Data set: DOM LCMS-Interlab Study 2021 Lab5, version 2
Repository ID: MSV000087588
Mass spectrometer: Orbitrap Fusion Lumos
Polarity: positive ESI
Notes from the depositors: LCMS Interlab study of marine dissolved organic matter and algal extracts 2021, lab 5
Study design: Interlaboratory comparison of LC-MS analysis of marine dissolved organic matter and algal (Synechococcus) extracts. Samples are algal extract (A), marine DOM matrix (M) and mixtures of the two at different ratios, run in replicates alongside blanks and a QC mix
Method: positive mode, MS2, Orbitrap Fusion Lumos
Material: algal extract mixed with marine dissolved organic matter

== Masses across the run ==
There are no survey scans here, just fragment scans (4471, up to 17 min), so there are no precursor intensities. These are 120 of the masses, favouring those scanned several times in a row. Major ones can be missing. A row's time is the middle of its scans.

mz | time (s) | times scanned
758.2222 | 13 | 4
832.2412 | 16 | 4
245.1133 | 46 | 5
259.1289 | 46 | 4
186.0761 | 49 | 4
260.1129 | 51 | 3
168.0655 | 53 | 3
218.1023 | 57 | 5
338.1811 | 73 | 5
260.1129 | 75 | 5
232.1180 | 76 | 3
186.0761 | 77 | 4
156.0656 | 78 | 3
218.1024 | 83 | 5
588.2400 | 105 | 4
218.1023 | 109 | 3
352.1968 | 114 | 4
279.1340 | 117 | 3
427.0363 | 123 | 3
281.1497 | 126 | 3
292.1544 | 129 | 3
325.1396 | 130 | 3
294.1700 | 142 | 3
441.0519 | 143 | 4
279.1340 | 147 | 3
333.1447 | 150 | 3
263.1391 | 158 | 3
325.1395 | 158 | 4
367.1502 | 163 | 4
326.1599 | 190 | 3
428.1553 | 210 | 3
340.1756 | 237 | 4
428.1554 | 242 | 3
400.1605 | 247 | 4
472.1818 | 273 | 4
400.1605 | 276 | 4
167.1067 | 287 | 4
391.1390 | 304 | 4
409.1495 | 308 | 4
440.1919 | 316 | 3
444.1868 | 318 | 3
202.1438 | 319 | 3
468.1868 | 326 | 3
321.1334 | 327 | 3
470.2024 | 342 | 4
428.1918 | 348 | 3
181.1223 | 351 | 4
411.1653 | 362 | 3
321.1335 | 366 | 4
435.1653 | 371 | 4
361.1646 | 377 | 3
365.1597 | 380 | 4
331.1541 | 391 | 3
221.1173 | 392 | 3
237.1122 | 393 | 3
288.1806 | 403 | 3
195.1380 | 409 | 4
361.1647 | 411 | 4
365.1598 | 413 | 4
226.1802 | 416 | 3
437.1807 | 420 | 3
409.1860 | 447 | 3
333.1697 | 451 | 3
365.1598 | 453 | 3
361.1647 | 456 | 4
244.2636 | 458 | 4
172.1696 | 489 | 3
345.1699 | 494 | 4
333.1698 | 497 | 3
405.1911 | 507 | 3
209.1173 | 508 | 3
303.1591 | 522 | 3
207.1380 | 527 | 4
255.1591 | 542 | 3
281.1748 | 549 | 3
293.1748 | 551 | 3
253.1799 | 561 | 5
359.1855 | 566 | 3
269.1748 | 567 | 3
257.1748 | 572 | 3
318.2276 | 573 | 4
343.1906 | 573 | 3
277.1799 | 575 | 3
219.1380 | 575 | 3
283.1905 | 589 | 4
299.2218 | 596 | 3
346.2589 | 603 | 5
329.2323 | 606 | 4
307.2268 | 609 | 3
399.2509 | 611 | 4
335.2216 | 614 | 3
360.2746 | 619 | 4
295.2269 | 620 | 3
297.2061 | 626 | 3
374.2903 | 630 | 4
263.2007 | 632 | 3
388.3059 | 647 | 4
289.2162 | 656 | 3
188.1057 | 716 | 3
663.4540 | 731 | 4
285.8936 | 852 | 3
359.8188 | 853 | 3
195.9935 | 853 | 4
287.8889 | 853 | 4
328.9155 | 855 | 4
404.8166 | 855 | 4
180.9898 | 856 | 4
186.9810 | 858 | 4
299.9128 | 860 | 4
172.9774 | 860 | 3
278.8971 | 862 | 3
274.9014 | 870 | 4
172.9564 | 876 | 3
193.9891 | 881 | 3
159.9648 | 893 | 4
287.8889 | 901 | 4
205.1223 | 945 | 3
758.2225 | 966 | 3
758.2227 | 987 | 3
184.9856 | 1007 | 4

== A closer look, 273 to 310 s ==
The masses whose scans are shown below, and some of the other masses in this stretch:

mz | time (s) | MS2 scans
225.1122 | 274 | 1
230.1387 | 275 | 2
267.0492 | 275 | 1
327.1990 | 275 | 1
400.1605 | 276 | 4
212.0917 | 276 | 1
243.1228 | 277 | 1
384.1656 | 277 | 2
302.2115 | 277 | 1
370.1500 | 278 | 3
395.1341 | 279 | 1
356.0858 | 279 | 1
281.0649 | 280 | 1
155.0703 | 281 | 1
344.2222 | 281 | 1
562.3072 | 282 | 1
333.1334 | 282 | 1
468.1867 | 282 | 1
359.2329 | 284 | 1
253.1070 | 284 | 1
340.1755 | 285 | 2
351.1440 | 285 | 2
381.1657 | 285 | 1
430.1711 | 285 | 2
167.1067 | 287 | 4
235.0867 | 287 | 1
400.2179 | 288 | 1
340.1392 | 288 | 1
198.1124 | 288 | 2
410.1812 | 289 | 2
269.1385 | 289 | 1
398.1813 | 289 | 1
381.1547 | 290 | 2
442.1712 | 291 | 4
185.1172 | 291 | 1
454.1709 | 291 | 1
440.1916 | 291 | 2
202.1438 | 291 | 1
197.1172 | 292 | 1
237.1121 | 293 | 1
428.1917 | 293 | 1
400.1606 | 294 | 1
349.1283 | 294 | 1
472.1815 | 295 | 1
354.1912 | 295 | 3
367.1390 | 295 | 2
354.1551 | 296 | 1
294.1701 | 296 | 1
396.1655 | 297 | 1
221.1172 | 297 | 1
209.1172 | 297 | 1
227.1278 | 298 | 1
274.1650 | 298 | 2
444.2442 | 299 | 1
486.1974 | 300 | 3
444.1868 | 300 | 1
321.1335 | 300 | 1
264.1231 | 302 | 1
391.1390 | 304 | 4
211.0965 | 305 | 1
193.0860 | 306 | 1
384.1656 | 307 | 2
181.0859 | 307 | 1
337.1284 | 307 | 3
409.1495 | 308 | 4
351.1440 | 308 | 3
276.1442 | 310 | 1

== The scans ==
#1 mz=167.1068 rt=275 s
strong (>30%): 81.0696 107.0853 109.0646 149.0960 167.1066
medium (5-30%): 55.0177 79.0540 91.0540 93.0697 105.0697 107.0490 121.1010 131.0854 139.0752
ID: The ion is C10H15O2+. Confidence 1.00.
Annotated peaks: 55.0177: C3H3O+ | 79.0540: C6H7+ (C4H8O2 lost) | 81.0696: C6H9+ (C4H6O2 lost) | 91.0540: C7H7+ (C3H8O2 lost) | 93.0697: C7H9+ (C3H6O2 lost) | 105.0697: C8H9+ (C2H6O2 lost) | 107.0490: C7H7O+ (C3H8O lost) | 107.0853: C8H11+ (C2H4O2 lost) | 109.0646: C7H9O+ (C3H6O lost) | 121.1010: C9H13+ (CH2O2 lost) | 131.0854: C10H11+ (2 H2O lost) | 139.0752: C8H11O2+ (C2H4 lost) | 149.0960: C10H13O+ (H2O lost) | 167.1066: precursor

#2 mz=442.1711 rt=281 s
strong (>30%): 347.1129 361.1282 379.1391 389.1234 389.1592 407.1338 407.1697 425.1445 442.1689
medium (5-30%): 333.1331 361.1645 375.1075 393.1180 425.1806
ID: C20H28NO10+; most likely C20H24O10 as [M+NH4]+. No structure assigned. Confidence 0.96.
Annotated peaks: 333.1331: C18H21O6+ | 347.1129: C18H19O7+ | 361.1282: C19H21O7+ | 375.1075: C19H19O8+ | 379.1391: C19H23O8+ (CH5NO2 lost) | 389.1234: C20H21O8+ (2 H2O + NH3 lost) | 393.1180: C19H21O9+ | 407.1338: C20H23O9+ (H2O + NH3 lost) | 425.1445: C20H25O10+ (NH3 lost) | 442.1689: precursor

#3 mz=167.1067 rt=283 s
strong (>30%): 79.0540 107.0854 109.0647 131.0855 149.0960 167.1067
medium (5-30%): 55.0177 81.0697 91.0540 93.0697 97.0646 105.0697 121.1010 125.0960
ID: The ion is C10H15O2+. Confidence 1.00.
Annotated peaks: 55.0177: C3H3O+ | 79.0540: C6H7+ (C4H8O2 lost) | 81.0697: C6H9+ (C4H6O2 lost) | 91.0540: C7H7+ (C3H8O2 lost) | 93.0697: C7H9+ (C3H6O2 lost) | 97.0646: C6H9O+ (C4H6O lost) | 105.0697: C8H9+ (C2H6O2 lost) | 107.0854: C8H11+ (C2H4O2 lost) | 109.0647: C7H9O+ (C3H6O lost) | 121.1010: C9H13+ (CH2O2 lost) | 125.0960: C8H13O+ (C2H2O lost) | 131.0855: C10H11+ (2 H2O lost) | 149.0960: C10H13O+ (H2O lost) | 167.1067: precursor

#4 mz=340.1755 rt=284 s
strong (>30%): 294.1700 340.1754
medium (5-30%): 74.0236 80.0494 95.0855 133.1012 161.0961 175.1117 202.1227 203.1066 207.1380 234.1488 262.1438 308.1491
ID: C17H26NO6+; most likely C17H25NO6 as [M+H]+. No structure assigned. Confidence 0.97. Likely class: Carboxylic acids and derivatives.
Annotated peaks: 74.0236: C2H4NO2+ | 80.0494: C5H6N+ | 95.0855: C7H11+ | 133.1012: C10H13+ | 161.0961: C11H13O+ | 175.1117: C12H15O+ | 202.1227: C13H16NO+ | 203.1066: C13H15O2+ | 207.1380: C13H19O2+ | 234.1488: C14H20NO2+ | 262.1438: C15H20NO3+ (C2H6O3 lost) | 294.1700: C16H24NO4+ (CH2O2 lost) | 308.1491: C16H22NO5+ (CH4O lost) | 340.1754: precursor

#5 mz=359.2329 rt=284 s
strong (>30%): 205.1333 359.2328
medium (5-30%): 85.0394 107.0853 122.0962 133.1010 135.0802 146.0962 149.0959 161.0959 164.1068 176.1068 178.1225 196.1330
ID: The ion is C21H31N2O3+. Confidence 0.93.
Annotated peaks: 85.0394: C3H5N2O+ | 107.0853: C8H11+ | 122.0962: C8H12N+ | 133.1010: C10H13+ | 135.0802: C9H11O+ | 146.0962: C10H12N+ | 149.0959: C10H13O+ | 161.0959: C11H13O+ | 164.1068: C10H14NO+ | 176.1068: C11H14NO+ | 178.1225: C11H16NO+ | 196.1330: C11H18NO2+ | 205.1333: C12H17N2O+ | 359.2328: precursor

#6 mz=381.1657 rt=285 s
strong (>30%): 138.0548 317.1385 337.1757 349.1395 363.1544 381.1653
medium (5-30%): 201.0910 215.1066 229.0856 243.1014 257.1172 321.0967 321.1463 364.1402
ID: Best ion formula, uncertain: C18H25N2O7+. Confidence 0.75.
Annotated peaks: 138.0548: C7H8NO2+ | 201.0910: C13H13O2+ | 215.1066: C14H15O2+ | 229.0856: C14H13O3+ | 243.1014: C15H15O3+ | 257.1172: C16H17O3+ | 321.0967: C16H17O7+ (C2H8N2 lost) | 337.1757: C17H25N2O5+ (CO2 lost) | 349.1395: C17H21N2O6+ (CH4O lost) | 363.1544: C18H23N2O6+ (H2O lost) | 381.1653: precursor

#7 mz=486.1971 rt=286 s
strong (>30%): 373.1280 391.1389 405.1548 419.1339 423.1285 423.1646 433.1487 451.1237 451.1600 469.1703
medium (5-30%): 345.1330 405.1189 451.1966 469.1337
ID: Neutral losses: NH3 to 469.1703, H2O + NH3 to 451.1600.

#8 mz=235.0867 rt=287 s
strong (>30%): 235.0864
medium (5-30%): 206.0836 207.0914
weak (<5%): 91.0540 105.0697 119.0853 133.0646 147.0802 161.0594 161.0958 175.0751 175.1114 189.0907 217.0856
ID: C15H11N2O+; most likely C15H10N2O as [M+H]+. No structure assigned. Confidence 0.98.
Annotated peaks: 206.0836: C14H10N2+• | 207.0914: C14H11N2+ (CO lost) | 235.0864: precursor

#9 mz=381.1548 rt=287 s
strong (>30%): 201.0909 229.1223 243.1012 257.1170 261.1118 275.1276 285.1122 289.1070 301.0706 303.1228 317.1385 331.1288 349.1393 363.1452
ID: C19H25O8+; most likely C19H24O8 as [M+H]+. No structure assigned. Confidence 0.91.
Annotated peaks: 201.0909: C13H13O2+ | 229.1223: C15H17O2+ | 243.1012: C15H15O3+ | 257.1170: C16H17O3+ | 261.1118: C15H17O4+ | 275.1276: C16H19O4+ | 285.1122: C17H17O4+ | 289.1070: C16H17O5+ (C3H8O3 lost) | 301.0706: C16H13O6+ | 303.1228: C17H19O5+ (C2H6O3 lost) | 317.1385: C18H21O5+ (CH2O2 + H2O lost)

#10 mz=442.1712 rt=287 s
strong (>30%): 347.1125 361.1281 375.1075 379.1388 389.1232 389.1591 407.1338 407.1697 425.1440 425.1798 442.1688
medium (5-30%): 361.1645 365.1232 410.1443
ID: The ion is C20H28NO10+. Confidence 0.99.
Annotated peaks: 347.1125: C18H19O7+ | 361.1281: C19H21O7+ | 365.1232: C18H21O8+ (C2H7NO2 lost) | 375.1075: C19H19O8+ | 379.1388: C19H23O8+ (CH5NO2 lost) | 389.1232: C20H21O8+ (2 H2O + NH3 lost) | 407.1338: C20H23O9+ (H2O + NH3 lost) | 410.1443: C19H24NO9+ (CH4O lost) | 425.1440: C20H25O10+ (NH3 lost) | 442.1688: precursor

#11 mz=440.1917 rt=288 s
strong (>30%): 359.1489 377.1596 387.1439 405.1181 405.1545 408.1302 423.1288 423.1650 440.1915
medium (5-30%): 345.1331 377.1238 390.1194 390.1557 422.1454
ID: The ion is C21H30NO9+. Confidence 0.97.
Annotated peaks: 345.1331: C19H21O6+ | 359.1489: C20H23O6+ | 377.1596: C20H25O7+ (CH5NO2 lost) | 387.1439: C21H23O7+ (2 H2O + NH3 lost) | 405.1545: C21H25O8+ (H2O + NH3 lost) | 423.1650: C21H27O9+ (NH3 lost) | 440.1915: precursor

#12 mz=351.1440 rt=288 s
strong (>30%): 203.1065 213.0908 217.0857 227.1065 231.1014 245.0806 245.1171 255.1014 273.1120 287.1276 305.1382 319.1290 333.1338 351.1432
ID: C18H23O7+; most likely C18H22O7 as [M+H]+. No structure assigned. Confidence 0.91.
Annotated peaks: 203.1065: C13H15O2+ | 213.0908: C14H13O2+ | 217.0857: C13H13O3+ | 227.1065: C15H15O2+ | 231.1014: C14H15O3+ | 245.0806: C14H13O4+ | 245.1171: C15H17O3+ | 255.1014: C16H15O3+ | 273.1120: C16H17O4+ (C2H6O3 lost) | 287.1276: C17H19O4+ (CH2O2 + H2O lost) | 305.1382: C17H21O5+ (CH2O2 lost) | 351.1432: precursor

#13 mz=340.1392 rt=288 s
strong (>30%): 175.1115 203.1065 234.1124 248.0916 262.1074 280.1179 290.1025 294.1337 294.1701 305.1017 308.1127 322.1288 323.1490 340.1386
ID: The ion is C16H22NO7+. Confidence 0.99.
Annotated peaks: 175.1115: C12H15O+ | 203.1065: C13H15O2+ | 234.1124: C13H16NO3+ | 248.0916: C13H14NO4+ (C3H8O3 lost) | 262.1074: C14H16NO4+ (C2H6O3 lost) | 280.1179: C14H18NO5+ (C2H4O2 lost) | 290.1025: C15H16NO5+ | 294.1337: C15H20NO5+ (CH2O2 lost) | 305.1017: C16H17O6+ (H2O + NH3 lost) | 308.1127: C15H18NO6+ (CH4O lost) | 322.1288: C16H20NO6+ (H2O lost) | 340.1386: precursor

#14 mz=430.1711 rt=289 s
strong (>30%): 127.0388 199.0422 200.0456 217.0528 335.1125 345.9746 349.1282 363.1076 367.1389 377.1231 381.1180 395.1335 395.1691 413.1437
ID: The ion is C19H28NO10+. Confidence 0.99.
Annotated peaks: 127.0388: C6H7O3+ | 200.0456: C12H8O3+• | 335.1125: C17H19O7+ | 349.1282: C18H21O7+ | 363.1076: C18H19O8+ | 367.1389: C18H23O8+ (CH5NO2 lost) | 377.1231: C19H21O8+ (2 H2O + NH3 lost) | 381.1180: C18H21O9+ | 395.1335: C19H23O9+ (H2O + NH3 lost) | 413.1437: C19H25O10+ (NH3 lost)

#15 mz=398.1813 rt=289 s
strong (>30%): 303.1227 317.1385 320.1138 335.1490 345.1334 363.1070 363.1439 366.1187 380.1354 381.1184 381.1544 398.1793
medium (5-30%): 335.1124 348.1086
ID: The ion is C19H28NO8+. Confidence 1.00.
Annotated peaks: 303.1227: C17H19O5+ | 317.1385: C18H21O5+ | 335.1124: C17H19O7+ | 335.1490: C18H23O6+ (CH5NO2 lost) | 345.1334: C19H21O6+ (2 H2O + NH3 lost) | 363.1439: C19H23O7+ (H2O + NH3 lost) | 381.1544: C19H25O8+ (NH3 lost) | 398.1793: precursor

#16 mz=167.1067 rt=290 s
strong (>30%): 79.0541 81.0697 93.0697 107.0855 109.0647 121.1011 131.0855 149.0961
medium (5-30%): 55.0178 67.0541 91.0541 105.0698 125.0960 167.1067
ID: The ion is C10H15O2+. May be an in-source fragment. Confidence 1.00.
Annotated peaks: 55.0178: C3H3O+ | 67.0541: C5H7+ | 79.0541: C6H7+ (C4H8O2 lost) | 81.0697: C6H9+ (C4H6O2 lost) | 91.0541: C7H7+ (C3H8O2 lost) | 93.0697: C7H9+ (C3H6O2 lost) | 105.0698: C8H9+ (C2H6O2 lost) | 107.0855: C8H11+ (C2H4O2 lost) | 109.0647: C7H9O+ (C3H6O lost) | 121.1011: C9H13+ (CH2O2 lost) | 125.0960: C8H13O+ (C2H2O lost) | 131.0855: C10H11+ (2 H2O lost) | 149.0961: C10H13O+ (H2O lost) | 167.1067: precursor

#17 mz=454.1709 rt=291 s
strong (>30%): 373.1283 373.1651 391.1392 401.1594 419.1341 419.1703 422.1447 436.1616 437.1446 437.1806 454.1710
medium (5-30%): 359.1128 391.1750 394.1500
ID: The ion is C21H28NO10+. Confidence 0.92.
Annotated peaks: 359.1128: C19H19O7+ | 373.1283: C20H21O7+ | 391.1392: C20H23O8+ (CH5NO2 lost) | 394.1500: C19H24NO8+ (C2H4O2 lost) | 419.1341: C21H23O9+ (H2O + NH3 lost) | 422.1447: C20H24NO9+ (CH4O lost) | 437.1446: C21H25O10+ (NH3 lost) | 454.1710: precursor

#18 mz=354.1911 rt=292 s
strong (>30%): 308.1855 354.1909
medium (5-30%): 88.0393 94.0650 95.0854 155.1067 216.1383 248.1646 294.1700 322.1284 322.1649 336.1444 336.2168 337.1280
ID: The ion is C18H28NO6+. Confidence 0.99. Likely class: Carboxylic acids and derivatives.
Annotated peaks: 88.0393: C3H6NO2+ | 94.0650: C6H8N+ | 95.0854: C7H11+ | 155.1067: C9H15O2+ | 216.1383: C14H18NO+ | 248.1646: C15H22NO2+ | 294.1700: C16H24NO4+ (C2H4O2 lost) | 308.1855: C17H26NO4+ (CH2O2 lost) | 322.1649: C17H24NO5+ (CH4O lost) | 354.1909: precursor

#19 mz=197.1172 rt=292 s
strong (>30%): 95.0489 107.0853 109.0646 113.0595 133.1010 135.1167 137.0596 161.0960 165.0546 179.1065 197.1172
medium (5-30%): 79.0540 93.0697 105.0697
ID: Level 3: C11H16O3 | [M+H]+ | Loliolide or isomer | C1C(O)CC2(C)OC(=O)C=C2C1(C)C.
Annotated peaks: 79.0540: C6H7+ | 93.0697: C7H9+ | 95.0489: C6H7O+ | 105.0697: C8H9+ (C3H8O3 lost) | 107.0853: C8H11+ (C3H6O3 lost) | 109.0646: C7H9O+ (C4H8O2 lost) | 113.0595: C6H9O2+ (C5H8O lost) | 133.1010: C10H13+ (CH2O2 + H2O lost) | 135.1167: C10H15+ (CH2O3 lost) | 137.0596: C8H9O2+ (C3H8O lost) | 161.0960: C11H13O+ (2 H2O lost) | 179.1065: C11H15O2+ (H2O lost) | 197.1172: precursor

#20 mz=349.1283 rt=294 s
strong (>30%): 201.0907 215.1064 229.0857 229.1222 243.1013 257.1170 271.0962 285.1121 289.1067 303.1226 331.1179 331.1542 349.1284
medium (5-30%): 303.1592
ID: The ion is C18H21O7+. May be an in-source fragment. Confidence 1.00.
Annotated peaks: 201.0907: C13H13O2+ | 215.1064: C14H15O2+ | 229.0857: C14H13O3+ | 229.1222: C15H17O2+ | 243.1013: C15H15O3+ | 257.1170: C16H17O3+ (C2H4O4 lost) | 271.0962: C16H15O4+ (C2H6O3 lost) | 285.1121: C17H17O4+ (CH2O2 + H2O lost) | 289.1067: C16H17O5+ (C2H4O2 lost) | 303.1226: C17H19O5+ (CH2O2 lost) | 331.1179: C18H19O6+ (H2O lost) | 349.1284: precursor

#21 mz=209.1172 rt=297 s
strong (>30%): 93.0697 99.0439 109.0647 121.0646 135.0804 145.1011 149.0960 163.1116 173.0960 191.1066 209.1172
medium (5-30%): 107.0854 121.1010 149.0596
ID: The ion is C12H17O3+. Confidence 1.00.
Annotated peaks: 93.0697: C7H9+ | 99.0439: C5H7O2+ | 107.0854: C8H11+ | 109.0647: C7H9O+ | 121.0646: C8H9O+ (C4H8O2 lost) | 121.1010: C9H13+ (C3H4O3 lost) | 135.0804: C9H11O+ (C3H6O2 lost) | 145.1011: C11H13+ (CH2O2 + H2O lost) | 149.0596: C9H9O2+ (C3H8O lost) | 149.0960: C10H13O+ (C2H4O2 lost) | 163.1116: C11H15O+ (CH2O2 lost) | 173.0960: C12H13O+ (2 H2O lost) | 191.1066: C12H15O2+ (H2O lost) | 209.1172: precursor

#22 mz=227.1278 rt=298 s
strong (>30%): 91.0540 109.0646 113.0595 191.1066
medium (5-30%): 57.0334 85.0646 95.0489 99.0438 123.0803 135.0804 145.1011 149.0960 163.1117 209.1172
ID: C12H19O4+; most likely C12H18O4 as [M+H]+. No structure assigned. Confidence 0.93.
Annotated peaks: 57.0334: C3H5O+ | 85.0646: C5H9O+ | 91.0540: C7H7+ | 95.0489: C6H7O+ | 99.0438: C5H7O2+ | 109.0646: C7H9O+ | 113.0595: C6H9O2+ | 123.0803: C8H11O+ | 135.0804: C9H11O+ (C3H8O3 lost) | 145.1011: C11H13+ | 149.0960: C10H13O+ (C2H6O3 lost) | 163.1117: C11H15O+ (CH2O2 + H2O lost) | 191.1066: C12H15O2+ (2 H2O lost) | 209.1172: C12H17O3+ (H2O lost)

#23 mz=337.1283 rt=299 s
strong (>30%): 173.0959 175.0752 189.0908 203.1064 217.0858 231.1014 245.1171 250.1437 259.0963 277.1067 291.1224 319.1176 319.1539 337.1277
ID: The ion is C17H21O7+. Confidence 0.99.
Annotated peaks: 173.0959: C12H13O+ | 175.0752: C11H11O2+ | 189.0908: C12H13O2+ | 203.1064: C13H15O2+ | 217.0858: C13H13O3+ | 231.1014: C14H15O3+ | 245.1171: C15H17O3+ (C2H4O4 lost) | 259.0963: C15H15O4+ (C2H6O3 lost) | 277.1067: C15H17O5+ (C2H4O2 lost) | 291.1224: C16H19O5+ (CH2O2 lost) | 319.1176: C17H19O6+ (H2O lost) | 337.1277: precursor

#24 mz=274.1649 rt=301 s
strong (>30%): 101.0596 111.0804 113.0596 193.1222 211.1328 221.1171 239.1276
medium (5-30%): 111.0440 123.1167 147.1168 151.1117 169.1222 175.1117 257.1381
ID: The ion is C13H24NO5+. Confidence 1.00.
Annotated peaks: 101.0596: C5H9O2+ | 111.0440: C6H7O2+ | 111.0804: C7H11O+ | 113.0596: C6H9O2+ | 123.1167: C9H15+ | 147.1168: C11H15+ | 151.1117: C10H15O+ | 169.1222: C10H17O2+ | 175.1117: C12H15O+ | 193.1222: C12H17O2+ | 211.1328: C12H19O3+ (CH5NO2 lost) | 221.1171: C13H17O3+ (2 H2O + NH3 lost) | 239.1276: C13H19O4+ (H2O + NH3 lost) | 257.1381: C13H21O5+ (NH3 lost)

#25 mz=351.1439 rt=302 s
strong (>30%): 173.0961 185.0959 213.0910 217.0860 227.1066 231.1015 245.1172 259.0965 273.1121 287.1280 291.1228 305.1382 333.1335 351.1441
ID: The ion is C18H23O7+. Confidence 1.00.
Annotated peaks: 173.0961: C12H13O+ | 185.0959: C13H13O+ | 213.0910: C14H13O2+ | 217.0860: C13H13O3+ | 227.1066: C15H15O2+ | 231.1015: C14H15O3+ | 245.1172: C15H17O3+ | 259.0965: C15H15O4+ (C3H8O3 lost) | 273.1121: C16H17O4+ (C2H6O3 lost) | 287.1280: C17H19O4+ (CH2O2 + H2O lost) | 291.1228: C16H19O5+ (C2H4O2 lost) | 305.1382: C17H21O5+ (CH2O2 lost) | 333.1335: C18H21O6+ (H2O lost) | 351.1441: precursor

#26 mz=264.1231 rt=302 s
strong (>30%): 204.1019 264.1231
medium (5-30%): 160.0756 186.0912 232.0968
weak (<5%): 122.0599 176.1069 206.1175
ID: The ion is C14H18NO4+. Confidence 1.00.
Annotated peaks: 160.0756: C10H10NO+ | 186.0912: C12H12NO+ (C2H6O3 lost) | 204.1019: C12H14NO2+ (C2H4O2 lost) | 232.0968: C13H14NO3+ (CH4O lost) | 264.1231: precursor

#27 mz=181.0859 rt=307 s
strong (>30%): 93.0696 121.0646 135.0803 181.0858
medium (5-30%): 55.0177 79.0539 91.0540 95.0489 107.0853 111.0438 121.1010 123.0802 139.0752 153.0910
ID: The ion is C10H13O3+. Confidence 1.00.
Annotated peaks: 55.0177: C3H3O+ | 79.0539: C6H7+ | 91.0540: C7H7+ (C3H6O3 lost) | 93.0696: C7H9+ (C3H4O3 lost) | 95.0489: C6H7O+ (C4H6O2 lost) | 107.0853: C8H11+ (C2H2O3 lost) | 111.0438: C6H7O2+ (C4H6O lost) | 121.0646: C8H9O+ (C2H4O2 lost) | 123.0802: C8H11O+ (C2H2O2 lost) | 135.0803: C9H11O+ (CH2O2 lost) | 139.0752: C8H11O2+ (C2H2O lost) | 153.0910: C9H13O2+ (CO lost) | 181.0858: precursor

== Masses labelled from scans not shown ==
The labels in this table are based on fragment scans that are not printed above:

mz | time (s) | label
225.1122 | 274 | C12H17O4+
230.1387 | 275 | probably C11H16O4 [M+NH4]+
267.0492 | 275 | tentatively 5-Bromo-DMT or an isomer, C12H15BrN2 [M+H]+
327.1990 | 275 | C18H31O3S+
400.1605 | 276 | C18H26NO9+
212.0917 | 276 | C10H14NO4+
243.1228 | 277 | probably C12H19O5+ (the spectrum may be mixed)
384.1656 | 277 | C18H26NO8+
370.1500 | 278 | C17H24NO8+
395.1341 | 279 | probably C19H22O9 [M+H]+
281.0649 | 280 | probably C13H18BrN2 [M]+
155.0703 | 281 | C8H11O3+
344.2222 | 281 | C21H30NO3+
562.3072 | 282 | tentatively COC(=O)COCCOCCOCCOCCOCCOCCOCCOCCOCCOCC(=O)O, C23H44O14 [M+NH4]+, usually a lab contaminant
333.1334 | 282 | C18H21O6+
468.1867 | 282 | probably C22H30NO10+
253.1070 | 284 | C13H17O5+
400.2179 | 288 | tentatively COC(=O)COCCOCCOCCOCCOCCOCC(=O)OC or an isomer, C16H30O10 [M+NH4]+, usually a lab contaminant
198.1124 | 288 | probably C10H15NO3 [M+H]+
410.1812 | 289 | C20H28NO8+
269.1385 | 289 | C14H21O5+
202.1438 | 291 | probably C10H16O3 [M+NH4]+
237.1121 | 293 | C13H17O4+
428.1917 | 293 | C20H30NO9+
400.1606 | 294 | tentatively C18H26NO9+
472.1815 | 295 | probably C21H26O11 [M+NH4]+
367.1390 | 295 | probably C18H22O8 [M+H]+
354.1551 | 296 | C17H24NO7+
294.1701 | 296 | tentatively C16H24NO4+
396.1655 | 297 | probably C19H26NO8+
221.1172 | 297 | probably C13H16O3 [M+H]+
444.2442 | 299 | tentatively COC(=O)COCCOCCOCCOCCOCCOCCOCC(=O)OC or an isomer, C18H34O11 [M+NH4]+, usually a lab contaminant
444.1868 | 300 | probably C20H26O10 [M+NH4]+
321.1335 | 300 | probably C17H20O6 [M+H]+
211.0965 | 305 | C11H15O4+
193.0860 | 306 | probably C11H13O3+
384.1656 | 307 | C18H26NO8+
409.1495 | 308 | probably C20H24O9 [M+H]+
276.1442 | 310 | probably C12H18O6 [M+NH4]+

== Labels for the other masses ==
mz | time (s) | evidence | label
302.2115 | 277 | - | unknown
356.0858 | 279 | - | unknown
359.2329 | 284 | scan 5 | C21H31N2O3+
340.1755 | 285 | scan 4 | probably C17H25NO6 [M+H]+
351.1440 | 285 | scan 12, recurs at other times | probably C18H22O7 [M+H]+ (perhaps background, or a peak's tail)
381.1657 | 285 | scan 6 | tentatively C18H25N2O7+
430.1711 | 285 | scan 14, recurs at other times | C19H28NO10+ (perhaps background, or a peak's tail)
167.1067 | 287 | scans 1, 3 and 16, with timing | probably [M+H-H2O]+ of the molecule that gives 202.1438 (C10H16O3)
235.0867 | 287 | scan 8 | probably C15H10N2O [M+H]+
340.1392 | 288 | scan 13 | C16H22NO7+
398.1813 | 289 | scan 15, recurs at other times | C19H28NO8+ (perhaps background, or a peak's tail)
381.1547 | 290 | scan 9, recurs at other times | probably C19H24O8 [M+H]+ (perhaps background, or a peak's tail)
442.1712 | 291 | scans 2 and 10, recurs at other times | probably C20H24O10 [M+NH4]+ (perhaps background, or a peak's tail)
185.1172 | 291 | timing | probably [M+H]+ of the molecule that gives 202.1438 (C10H16O3)
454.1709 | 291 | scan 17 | C21H28NO10+
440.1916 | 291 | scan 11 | C21H30NO9+
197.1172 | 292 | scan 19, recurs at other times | tentatively Loliolide or an isomer, C11H16O3 [M+H]+ (perhaps background, or a peak's tail)
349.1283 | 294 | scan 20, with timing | probably [M+H-H2O]+ of the molecule that gives 367.1390 (C18H22O8)
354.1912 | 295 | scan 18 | C18H28NO6+
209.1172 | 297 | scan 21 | C12H17O3+
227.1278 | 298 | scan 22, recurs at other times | probably C12H18O4 [M+H]+ (perhaps background, or a peak's tail)
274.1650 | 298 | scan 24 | C13H24NO5+
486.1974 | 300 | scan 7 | unknown
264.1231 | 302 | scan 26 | C14H18NO4+
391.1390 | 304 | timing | probably [M+H-H2O]+ of the molecule that gives 409.1495 (C20H24O9)
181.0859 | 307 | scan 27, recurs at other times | C10H13O3+ (perhaps background, or a peak's tail)
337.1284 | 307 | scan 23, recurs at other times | C17H21O7+ (perhaps background, or a peak's tail)
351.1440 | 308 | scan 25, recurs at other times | C18H23O7+ (perhaps background, or a peak's tail)

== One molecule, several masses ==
- At 291 s, 3 masses probably come from one molecule, C10H16O3: 202.1438 [M+NH4]+, 185.1172 [M+H]+ and 167.1067 [M+H-H2O]+.
- At 295 s, 2 masses probably come from one molecule, C18H22O8: 367.1390 [M+H]+ and 349.1283 [M+H-H2O]+.
- At 308 s, 2 masses probably come from one molecule, C20H24O9: 409.1495 [M+H]+ and 391.1390 [M+H-H2O]+.